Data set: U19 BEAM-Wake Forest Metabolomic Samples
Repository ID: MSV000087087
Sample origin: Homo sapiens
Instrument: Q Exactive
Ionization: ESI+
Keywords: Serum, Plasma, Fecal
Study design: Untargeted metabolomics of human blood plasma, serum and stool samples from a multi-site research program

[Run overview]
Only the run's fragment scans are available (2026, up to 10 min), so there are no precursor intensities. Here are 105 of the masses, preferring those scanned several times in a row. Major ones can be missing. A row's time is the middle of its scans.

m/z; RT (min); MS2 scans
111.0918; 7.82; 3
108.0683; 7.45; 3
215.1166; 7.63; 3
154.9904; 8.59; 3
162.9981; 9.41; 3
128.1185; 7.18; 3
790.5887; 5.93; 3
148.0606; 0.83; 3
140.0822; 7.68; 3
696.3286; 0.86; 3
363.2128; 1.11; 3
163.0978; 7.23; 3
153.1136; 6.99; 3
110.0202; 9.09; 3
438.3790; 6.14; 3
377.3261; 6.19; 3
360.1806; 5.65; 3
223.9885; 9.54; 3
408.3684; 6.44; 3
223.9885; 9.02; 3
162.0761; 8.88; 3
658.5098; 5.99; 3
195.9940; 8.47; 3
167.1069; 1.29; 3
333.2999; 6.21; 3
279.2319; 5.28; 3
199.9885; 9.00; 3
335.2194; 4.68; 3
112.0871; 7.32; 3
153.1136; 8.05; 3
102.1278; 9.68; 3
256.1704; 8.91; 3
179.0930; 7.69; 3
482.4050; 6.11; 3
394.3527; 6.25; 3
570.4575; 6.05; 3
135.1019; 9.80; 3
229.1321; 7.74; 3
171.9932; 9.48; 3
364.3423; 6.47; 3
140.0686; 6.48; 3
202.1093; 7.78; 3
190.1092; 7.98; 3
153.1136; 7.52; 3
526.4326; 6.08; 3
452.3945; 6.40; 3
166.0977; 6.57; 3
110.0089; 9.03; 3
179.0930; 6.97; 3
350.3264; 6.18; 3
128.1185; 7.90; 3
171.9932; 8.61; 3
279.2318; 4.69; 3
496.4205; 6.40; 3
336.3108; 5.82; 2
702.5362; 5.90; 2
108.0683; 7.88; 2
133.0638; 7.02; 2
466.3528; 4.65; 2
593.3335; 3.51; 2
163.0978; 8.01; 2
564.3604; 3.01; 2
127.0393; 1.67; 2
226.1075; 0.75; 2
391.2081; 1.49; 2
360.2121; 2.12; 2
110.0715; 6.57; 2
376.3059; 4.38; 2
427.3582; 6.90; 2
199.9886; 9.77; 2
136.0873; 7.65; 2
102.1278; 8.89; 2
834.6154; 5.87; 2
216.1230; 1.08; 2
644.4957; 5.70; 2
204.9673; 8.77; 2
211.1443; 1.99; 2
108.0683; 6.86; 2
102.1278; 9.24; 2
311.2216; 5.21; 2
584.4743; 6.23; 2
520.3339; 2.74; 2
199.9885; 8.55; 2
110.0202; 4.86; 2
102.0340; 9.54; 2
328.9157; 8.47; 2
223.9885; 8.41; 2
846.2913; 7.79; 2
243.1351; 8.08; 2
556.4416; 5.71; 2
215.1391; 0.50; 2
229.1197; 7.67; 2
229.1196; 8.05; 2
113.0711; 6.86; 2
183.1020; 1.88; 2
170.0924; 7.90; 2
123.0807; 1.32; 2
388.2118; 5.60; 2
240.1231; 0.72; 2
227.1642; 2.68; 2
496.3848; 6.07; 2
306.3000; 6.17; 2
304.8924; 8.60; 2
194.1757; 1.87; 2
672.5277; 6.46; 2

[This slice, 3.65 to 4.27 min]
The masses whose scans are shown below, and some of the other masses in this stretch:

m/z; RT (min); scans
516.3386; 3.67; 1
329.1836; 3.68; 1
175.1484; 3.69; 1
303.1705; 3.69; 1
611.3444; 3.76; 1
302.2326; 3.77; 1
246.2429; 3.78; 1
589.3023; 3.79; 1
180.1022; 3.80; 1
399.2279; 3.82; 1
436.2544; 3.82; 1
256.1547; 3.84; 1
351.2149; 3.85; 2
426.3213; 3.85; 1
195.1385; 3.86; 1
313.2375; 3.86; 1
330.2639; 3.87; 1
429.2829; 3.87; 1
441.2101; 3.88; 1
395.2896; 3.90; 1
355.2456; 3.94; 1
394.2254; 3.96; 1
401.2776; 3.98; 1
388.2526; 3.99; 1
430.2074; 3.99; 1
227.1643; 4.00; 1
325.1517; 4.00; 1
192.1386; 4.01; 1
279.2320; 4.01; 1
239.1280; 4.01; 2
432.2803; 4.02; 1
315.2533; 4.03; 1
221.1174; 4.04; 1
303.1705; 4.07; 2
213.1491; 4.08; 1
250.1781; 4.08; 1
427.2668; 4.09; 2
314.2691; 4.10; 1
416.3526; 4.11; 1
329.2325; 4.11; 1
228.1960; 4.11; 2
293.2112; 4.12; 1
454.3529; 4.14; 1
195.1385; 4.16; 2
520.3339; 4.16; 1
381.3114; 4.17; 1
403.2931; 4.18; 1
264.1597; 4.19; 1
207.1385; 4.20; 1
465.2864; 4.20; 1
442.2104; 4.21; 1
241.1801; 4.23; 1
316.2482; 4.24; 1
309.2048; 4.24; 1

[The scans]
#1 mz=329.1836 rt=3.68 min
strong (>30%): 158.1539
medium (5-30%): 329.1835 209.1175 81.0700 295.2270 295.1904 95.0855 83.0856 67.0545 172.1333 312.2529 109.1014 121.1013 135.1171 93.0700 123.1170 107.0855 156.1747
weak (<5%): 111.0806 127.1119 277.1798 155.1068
Small ions: 172.1333 C9H18NO2+, 158.1539 C9H20NO+, 156.1747 C10H22N+, 135.1171 C10H15+, 123.1170 C9H15+, 121.1013 C9H13+, 109.1014 C8H13+, 107.0855 C8H11+, 95.0855 C7H11+, 93.0700 C7H9+, 83.0856 C6H11+, 81.0700 C6H9+, 67.0545 C5H7+. No formula scored well. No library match.

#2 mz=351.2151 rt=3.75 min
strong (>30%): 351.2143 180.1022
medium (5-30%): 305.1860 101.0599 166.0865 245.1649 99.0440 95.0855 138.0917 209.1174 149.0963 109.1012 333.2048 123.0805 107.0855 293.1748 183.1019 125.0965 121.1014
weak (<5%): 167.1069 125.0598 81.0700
Best ion formula, uncertain: C18H32NaO5+. Another ion of the same compound would help confirm this. Some main peaks are unassigned, so the spectrum may be mixed.

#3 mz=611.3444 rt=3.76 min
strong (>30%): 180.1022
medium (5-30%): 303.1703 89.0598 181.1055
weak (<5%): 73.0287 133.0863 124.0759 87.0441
Best ion formula, uncertain: C33H47N4O7+. Class: Tetrapyrroles and derivatives.
Fragment ions:
  73.0287 C3H5O2+
  180.1022 C10H14NO2+
  303.1703 C17H23N2O3+

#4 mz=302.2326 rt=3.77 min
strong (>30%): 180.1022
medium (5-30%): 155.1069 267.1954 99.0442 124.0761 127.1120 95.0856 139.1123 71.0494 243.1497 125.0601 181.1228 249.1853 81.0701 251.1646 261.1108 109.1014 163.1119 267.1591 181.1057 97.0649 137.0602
Best ion formula, uncertain: C16H32NO4+.
Fragment ions:
  71.0494 C4H7O+
  81.0701 C6H9+
  95.0856 C7H11+
  97.0649 C6H9O+
  99.0442 C5H7O2+
  109.1014 C8H13+
  125.0601 C7H9O2+
  127.1120 C8H15O+
  137.0602 C8H9O2+
  139.1123 C9H15O+
  155.1069 C9H15O2+
  163.1119 C11H15O+
  249.1853 C16H25O2+
  267.1954 C16H27O3+

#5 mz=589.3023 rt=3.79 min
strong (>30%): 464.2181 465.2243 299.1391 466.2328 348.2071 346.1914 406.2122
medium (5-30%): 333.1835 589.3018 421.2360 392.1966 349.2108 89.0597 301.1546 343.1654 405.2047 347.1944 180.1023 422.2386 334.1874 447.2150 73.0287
Ion C33H41N4O6+, likely [M+H]+ of C33H40N4O6; structure open. Class: Tetrapyrroles and derivatives.
Structure candidates for C33H40N4O6 [M+H]+, most likely first:
  CC=C1C(=CC2=NC(=Cc3[nH]c(CC4NC(=O)C(CC)=C4C)c(C)c3CCC(=O)O)C(CCC(=O)O)=C2C)NC(=O)C1C (in silico): 0.13
  none of these: 0.87
Fragment ions:
  73.0287 C3H5O2+
  180.1023 C10H14NO2+
  299.1391 C17H19N2O3+
  301.1546 C17H21N2O3+
  333.1835 C21H23N3O+•
  343.1654 C19H23N2O4+
  346.1914 C22H24N3O+
  348.2071 C22H26N3O+
  392.1966 C23H26N3O3+
  405.2047 C24H27N3O3+•
  406.2122 C24H28N3O3+
  421.2360 C25H31N3O3+•
  464.2181 C26H30N3O5+
  589.3018 precursor

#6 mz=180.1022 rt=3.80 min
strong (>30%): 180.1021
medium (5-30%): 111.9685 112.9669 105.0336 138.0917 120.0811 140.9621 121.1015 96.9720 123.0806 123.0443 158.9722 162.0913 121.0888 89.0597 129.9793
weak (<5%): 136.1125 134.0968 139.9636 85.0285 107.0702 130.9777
Composition C10H14NO2+; not identified further. This scan alone may not settle the call.

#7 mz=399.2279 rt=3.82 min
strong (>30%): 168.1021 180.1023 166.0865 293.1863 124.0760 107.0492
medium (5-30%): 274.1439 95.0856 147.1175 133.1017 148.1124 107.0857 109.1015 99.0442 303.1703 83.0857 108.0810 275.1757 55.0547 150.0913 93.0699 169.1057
Best ion formula, uncertain: C23H31N2O4+.
Fragment ions:
  55.0547 C4H7+
  83.0857 C6H11+
  93.0699 C7H9+
  95.0856 C7H11+
  99.0442 C5H7O2+
  107.0492 C7H7O+
  107.0857 C8H11+
  108.0810 C7H10N+
  109.1015 C8H13+
  124.0760 C7H10NO+
  133.1017 C10H13+
  147.1175 C11H15+
  148.1124 C10H14N+
  150.0913 C9H12NO+
  166.0865 C9H12NO2+
  168.1021 C9H14NO2+
  180.1023 C10H14NO2+
  274.1439 C16H20NO3+
  275.1757 C16H23N2O2+
  293.1863 C16H25N2O3+
  303.1703 C17H23N2O3+

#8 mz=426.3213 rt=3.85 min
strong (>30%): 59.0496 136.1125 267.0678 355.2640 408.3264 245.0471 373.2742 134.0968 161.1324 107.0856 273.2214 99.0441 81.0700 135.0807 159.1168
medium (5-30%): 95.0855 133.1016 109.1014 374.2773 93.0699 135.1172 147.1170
Best ion formula, uncertain: C24H44NO5+.
Structure candidates for C24H40O5 [M+NH4]+, most likely first:
  beta-Phocaecholate, CC(CC(O)C(=O)O)C1CCC2C3C(O)CC4CC(O)CCC4(C)C3CCC12C: 0.07
  avicholic acid, CC(CCC(=O)O)C1C(O)CC2C3C(O)CC4CC(O)CCC4(C)C3CCC21C: 0.03
  none of these: 0.90
Fragment ions:
  59.0496 C3H7O+
  81.0700 C6H9+
  93.0699 C7H9+
  95.0855 C7H11+
  99.0441 C5H7O2+
  107.0856 C8H11+
  109.1014 C8H13+
  133.1016 C10H13+
  134.0968 C9H12N+
  135.0807 C9H11O+
  135.1172 C10H15+
  136.1125 C9H14N+
  147.1170 C11H15+
  159.1168 C12H15+
  161.1324 C12H17+
  355.2640 C24H35O2+
  373.2742 C24H37O3+

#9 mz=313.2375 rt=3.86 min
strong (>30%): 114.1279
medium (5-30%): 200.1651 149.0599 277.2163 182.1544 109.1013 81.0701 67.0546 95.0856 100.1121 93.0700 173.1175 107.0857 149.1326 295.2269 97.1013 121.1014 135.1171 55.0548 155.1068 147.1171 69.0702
Ion C18H33O4+, likely [M+H]+ of C18H32O4; structure open. Some main peaks are unassigned, so the spectrum may be mixed.

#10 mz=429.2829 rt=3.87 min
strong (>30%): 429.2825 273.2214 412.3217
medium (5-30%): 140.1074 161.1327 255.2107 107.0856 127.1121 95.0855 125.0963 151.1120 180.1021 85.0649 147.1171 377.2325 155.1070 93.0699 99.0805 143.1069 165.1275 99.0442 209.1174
Small ions: 165.1275 C11H17O+, 161.1327 C12H17+, 155.1070 C9H15O2+, 151.1120 C10H15O+, 147.1171 C11H15+, 143.1069 C8H15O2+, 140.1074 C8H14NO+, 127.1121 C8H15O+, 125.0963 C8H13O+, 107.0856 C8H11+, 99.0805 C6H11O+, 99.0442 C5H7O2+, 95.0855 C7H11+, 93.0699 C7H9+, 85.0649 C5H9O+. No formula scored well. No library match.

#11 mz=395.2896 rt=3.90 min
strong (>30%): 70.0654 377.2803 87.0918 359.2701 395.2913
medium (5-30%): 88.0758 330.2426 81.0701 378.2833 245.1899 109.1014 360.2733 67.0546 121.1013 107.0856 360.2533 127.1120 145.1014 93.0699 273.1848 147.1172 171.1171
Ion C22H39N2O4+, likely [M+H]+ of C22H38N2O4; structure open.
Fragment ions:
  67.0546 C5H7+
  70.0654 C4H8N+
  81.0701 C6H9+
  87.0918 C4H11N2+
  88.0758 C4H10NO+
  93.0699 C7H9+
  107.0856 C8H11+
  109.1014 C8H13+
  121.1013 C9H13+
  127.1120 C8H15O+
  145.1014 C11H13+
  147.1172 C11H15+
  171.1171 C13H15+
  245.1899 C17H25O+
  330.2426 C21H32NO2+
  359.2701 C22H35N2O2+
  360.2533 C22H34NO3+
  377.2803 C22H37N2O3+
  395.2913 precursor

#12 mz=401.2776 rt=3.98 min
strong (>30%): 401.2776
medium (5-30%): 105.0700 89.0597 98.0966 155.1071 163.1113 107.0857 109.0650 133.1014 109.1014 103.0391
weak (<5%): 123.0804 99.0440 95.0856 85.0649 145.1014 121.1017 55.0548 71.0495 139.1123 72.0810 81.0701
Ion C22H38N2NaO3+, likely [M+Na]+ of C22H38N2O3; structure open. Another ion of the same compound would help confirm this.
Fragment ions:
  55.0548 C4H7+
  71.0495 C4H7O+
  72.0810 C4H10N+
  81.0701 C6H9+
  85.0649 C5H9O+
  95.0856 C7H11+
  98.0966 C6H12N+
  99.0440 C5H7O2+
  103.0391 C4H7O3+
  105.0700 C8H9+
  107.0857 C8H11+
  109.0650 C7H9O+
  109.1014 C8H13+
  121.1017 C9H13+
  123.0804 C8H11O+
  133.1014 C10H13+
  139.1123 C9H15O+
  145.1014 C11H13+
  155.1071 C9H15O2+
  163.1113 C11H15O+
  401.2776 precursor

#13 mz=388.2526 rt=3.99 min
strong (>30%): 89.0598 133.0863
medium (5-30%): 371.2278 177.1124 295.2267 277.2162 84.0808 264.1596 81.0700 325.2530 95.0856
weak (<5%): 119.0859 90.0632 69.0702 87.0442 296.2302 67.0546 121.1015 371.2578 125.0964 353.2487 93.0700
Small ions: 133.0863 C6H13O3+, 95.0856 C7H11+, 89.0598 C4H9O2+, 84.0808 C5H10N+, 81.0700 C6H9+. Possible markers: 133.0863 (polyethylene glycol unit), 89.0598 (polyethylene glycol unit). Ranked ion formulas (unconfirmed): C20H38NO4S+, score 0.18. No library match.

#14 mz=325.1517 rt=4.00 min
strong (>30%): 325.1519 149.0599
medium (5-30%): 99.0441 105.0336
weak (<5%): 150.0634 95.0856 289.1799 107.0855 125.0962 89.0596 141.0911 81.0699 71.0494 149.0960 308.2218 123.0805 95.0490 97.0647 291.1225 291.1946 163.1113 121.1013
Best ion formula, uncertain: C17H22N2NaO3+. Another ion of the same compound would help confirm this.
Fragment ions:
  71.0494 C4H7O+
  81.0699 C6H9+
  95.0490 C6H7O+
  95.0856 C7H11+
  97.0647 C6H9O+
  99.0441 C5H7O2+
  105.0336 C7H5O+
  107.0855 C8H11+
  121.1013 C9H13+
  123.0805 C8H11O+
  125.0962 C8H13O+
  141.0911 C8H13O2+
  149.0599 C9H9O2+
  149.0960 C10H13O+
  163.1113 C11H15O+
  325.1519 precursor

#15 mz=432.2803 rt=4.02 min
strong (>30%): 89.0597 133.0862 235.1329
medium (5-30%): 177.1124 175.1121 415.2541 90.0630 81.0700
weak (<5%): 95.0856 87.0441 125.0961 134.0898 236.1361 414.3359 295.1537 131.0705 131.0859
[M+NH4]+ of C18H38O10, probably Nonaethylene glycol, OCCOCCOCCOCCOCCOCCOCCOCCOCCO.
Structure candidates for C18H38O10 [M+NH4]+, most likely first:
  Nonaethylene glycol, OCCOCCOCCOCCOCCOCCOCCOCCOCCO: 0.83
  none of these: 0.17
Fragment ions:
  81.0700 C6H9+
  87.0441 C4H7O2+
  89.0597 C4H9O2+ from *CCOCCO
  95.0856 C7H11+
  125.0961 C8H13O+
  133.0862 C6H13O3+ from *CCOCCOCCO
  175.1121 C12H15O+
  177.1124 C8H17O4+ from *CCOCCOCCOCCO
  235.1329 C14H19O3+
  415.2541 C18H39O10+

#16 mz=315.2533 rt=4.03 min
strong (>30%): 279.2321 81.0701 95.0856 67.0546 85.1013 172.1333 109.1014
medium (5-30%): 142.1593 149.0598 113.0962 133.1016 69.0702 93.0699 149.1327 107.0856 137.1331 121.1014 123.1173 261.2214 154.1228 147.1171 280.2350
Ion C18H35O4+, likely [M+H]+ of C18H34O4; structure open. Class: Fatty Acyls.
Fragment ions:
  67.0546 C5H7+
  69.0702 C5H9+
  81.0701 C6H9+
  85.1013 C6H13+
  93.0699 C7H9+
  95.0856 C7H11+
  107.0856 C8H11+
  109.1014 C8H13+
  113.0962 C7H13O+
  121.1014 C9H13+
  123.1173 C9H15+
  133.1016 C10H13+
  137.1331 C10H17+
  147.1171 C11H15+
  149.1327 C11H17+
  261.2214 C18H29O+
  279.2321 C18H31O2+

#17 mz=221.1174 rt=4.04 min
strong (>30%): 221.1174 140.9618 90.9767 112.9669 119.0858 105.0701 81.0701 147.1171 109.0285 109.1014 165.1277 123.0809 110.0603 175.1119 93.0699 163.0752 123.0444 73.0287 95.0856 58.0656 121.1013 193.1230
Ion C13H17O3+, likely [M+H]+ of C13H16O3; structure open.
Fragment ions:
  73.0287 C3H5O2+
  81.0701 C6H9+
  93.0699 C7H9+
  95.0856 C7H11+
  105.0701 C8H9+
  109.0285 C6H5O2+
  109.1014 C8H13+
  119.0858 C9H11+
  121.1013 C9H13+
  123.0444 C7H7O2+
  123.0809 C8H11O+
  147.1171 C11H15+
  163.0752 C10H11O2+
  165.1277 C11H17O+
  175.1119 C12H15O+
  193.1230 C12H17O2+
  221.1174 precursor

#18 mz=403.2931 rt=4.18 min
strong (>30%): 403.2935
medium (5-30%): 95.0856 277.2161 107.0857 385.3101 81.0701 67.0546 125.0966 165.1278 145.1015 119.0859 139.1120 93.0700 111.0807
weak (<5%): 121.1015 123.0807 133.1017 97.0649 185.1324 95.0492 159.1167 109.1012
Best ion formula, uncertain: C22H40N2NaO3+. Another ion of the same compound would help confirm this.
Fragment ions:
  67.0546 C5H7+
  81.0701 C6H9+
  93.0700 C7H9+
  95.0492 C6H7O+
  95.0856 C7H11+
  97.0649 C6H9O+
  107.0857 C8H11+
  109.1012 C8H13+
  111.0807 C7H11O+
  119.0859 C9H11+
  121.1015 C9H13+
  123.0807 C8H11O+
  125.0966 C8H13O+
  133.1017 C10H13+
  139.1120 C9H15O+
  145.1015 C11H13+
  159.1167 C12H15+
  165.1278 C11H17O+
  185.1324 C14H17+
  277.2161 C18H29O2+
  403.2935 precursor

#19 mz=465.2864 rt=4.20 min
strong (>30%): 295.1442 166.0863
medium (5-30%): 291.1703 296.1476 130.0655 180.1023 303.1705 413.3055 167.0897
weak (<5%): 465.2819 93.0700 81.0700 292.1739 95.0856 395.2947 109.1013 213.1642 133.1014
Best ion formula, uncertain: C26H41O7+. This scan alone may not settle the call. Some main peaks are unassigned, so the spectrum may be mixed.

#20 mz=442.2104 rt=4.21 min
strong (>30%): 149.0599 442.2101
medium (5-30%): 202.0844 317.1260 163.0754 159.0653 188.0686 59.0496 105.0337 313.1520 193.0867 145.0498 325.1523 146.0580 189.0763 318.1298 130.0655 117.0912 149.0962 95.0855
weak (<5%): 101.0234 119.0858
Best ion formula, uncertain: C25H29N3NaO3+.
Fragment ions:
  59.0496 C3H7O+
  95.0855 C7H11+
  101.0234 C4H5O3+
  105.0337 C7H5O+
  117.0912 C6H13O2+
  119.0858 C9H11+
  130.0655 C9H8N+
  145.0498 C7H8NNaO+•
  146.0580 C7H9NNaO+
  149.0599 C9H9O2+
  149.0962 C10H13O+
  159.0653 C8H10NNaO+•
  163.0754 C10H11O2+
  188.0686 C9H11NNaO2+
  193.0867 C11H13O3+
  202.0844 C10H13NNaO2+
  313.1520 C16H22N2NaO3+
  317.1260 C18H18N2NaO2+
  325.1523 C17H22N2NaO3+
  442.2101 precursor

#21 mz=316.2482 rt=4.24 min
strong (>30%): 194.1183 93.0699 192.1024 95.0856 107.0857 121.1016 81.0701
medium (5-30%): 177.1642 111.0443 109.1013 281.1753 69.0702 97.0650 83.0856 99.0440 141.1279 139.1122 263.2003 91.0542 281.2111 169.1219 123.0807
Best ion formula, uncertain: C17H34NO4+.
Fragment ions:
  69.0702 C5H9+
  81.0701 C6H9+
  83.0856 C6H11+
  91.0542 C7H7+
  93.0699 C7H9+
  95.0856 C7H11+
  97.0650 C6H9O+
  99.0440 C5H7O2+
  107.0857 C8H11+
  109.1013 C8H13+
  111.0443 C6H7O2+
  121.1016 C9H13+
  123.0807 C8H11O+
  139.1122 C9H15O+
  141.1279 C9H17O+
  169.1219 C10H17O2+
  263.2003 C17H27O2+
  281.2111 C17H29O3+

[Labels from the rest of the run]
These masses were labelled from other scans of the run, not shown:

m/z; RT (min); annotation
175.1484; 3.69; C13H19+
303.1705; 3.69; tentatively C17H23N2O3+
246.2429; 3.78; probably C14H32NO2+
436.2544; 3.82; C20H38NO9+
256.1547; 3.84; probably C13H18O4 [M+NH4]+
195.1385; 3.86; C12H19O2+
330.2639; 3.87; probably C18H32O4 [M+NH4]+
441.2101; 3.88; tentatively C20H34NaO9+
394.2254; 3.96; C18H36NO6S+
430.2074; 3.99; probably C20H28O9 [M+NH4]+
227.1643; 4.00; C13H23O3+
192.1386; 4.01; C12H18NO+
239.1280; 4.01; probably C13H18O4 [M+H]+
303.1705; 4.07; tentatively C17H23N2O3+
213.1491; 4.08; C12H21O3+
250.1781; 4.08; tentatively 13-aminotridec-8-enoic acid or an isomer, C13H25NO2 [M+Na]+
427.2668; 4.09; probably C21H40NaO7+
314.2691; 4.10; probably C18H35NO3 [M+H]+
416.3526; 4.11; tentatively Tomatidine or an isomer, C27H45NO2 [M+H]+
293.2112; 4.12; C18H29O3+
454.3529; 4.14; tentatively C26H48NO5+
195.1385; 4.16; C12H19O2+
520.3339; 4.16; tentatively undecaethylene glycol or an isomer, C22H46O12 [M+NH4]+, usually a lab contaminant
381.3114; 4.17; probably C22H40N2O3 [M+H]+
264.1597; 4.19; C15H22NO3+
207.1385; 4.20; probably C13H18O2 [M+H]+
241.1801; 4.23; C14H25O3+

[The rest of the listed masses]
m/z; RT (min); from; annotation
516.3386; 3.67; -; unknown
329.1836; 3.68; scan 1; unknown
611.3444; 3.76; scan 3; tentatively C33H47N4O7+
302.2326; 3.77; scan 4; tentatively C16H32NO4+
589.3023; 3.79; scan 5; probably C33H40N4O6 [M+H]+
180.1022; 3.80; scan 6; probably C10H14NO2+
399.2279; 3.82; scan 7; tentatively C23H31N2O4+
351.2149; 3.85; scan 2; tentatively C18H32NaO5+ (the spectrum may be mixed)
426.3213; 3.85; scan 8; tentatively C24H44NO5+
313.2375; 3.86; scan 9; probably C18H32O4 [M+H]+ (the spectrum may be mixed)
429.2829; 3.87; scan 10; unknown
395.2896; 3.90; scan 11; probably C22H38N2O4 [M+H]+
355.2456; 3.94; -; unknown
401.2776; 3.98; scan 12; probably C22H38N2O3 [M+Na]+
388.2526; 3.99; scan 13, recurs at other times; unknown (perhaps background, or a peak's tail)
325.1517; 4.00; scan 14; tentatively C17H22N2NaO3+
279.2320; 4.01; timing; probably [M+H-2H2O]+ of the molecule that gives 315.2533 (C18H34O4)
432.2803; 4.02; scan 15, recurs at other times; likely Nonaethylene glycol, C18H38O10 [M+NH4]+, usually a lab contaminant (perhaps background, or a peak's tail)
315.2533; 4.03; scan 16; probably C18H34O4 [M+H]+
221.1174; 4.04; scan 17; probably C13H16O3 [M+H]+
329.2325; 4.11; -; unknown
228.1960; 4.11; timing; probably [M+H]+ of the molecule that gives 250.1781 (tentatively 13-aminotridec-8-enoic acid or an isomer)
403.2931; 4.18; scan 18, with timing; probably [M+Na]+ of the molecule that gives 381.3114 (C22H40N2O3)
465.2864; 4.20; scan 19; tentatively C26H41O7+ (the spectrum may be mixed)
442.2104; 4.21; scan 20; tentatively C25H29N3NaO3+
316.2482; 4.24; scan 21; tentatively C17H34NO4+
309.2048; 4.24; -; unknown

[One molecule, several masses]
- At 4.03 min, 2 masses probably come from one molecule, C18H34O4: 315.2533 [M+H]+ and 279.2320 [M+H-2H2O]+.
- At 4.08 min, 2 masses probably come from one molecule, tentatively 13-aminotridec-8-enoic acid or an isomer (C13H25NO2): 250.1781 [M+Na]+ and 228.1960 [M+H]+.
- At 4.17 min, 2 masses probably come from one molecule, C22H40N2O3: 381.3114 [M+H]+ and 403.2931 [M+Na]+.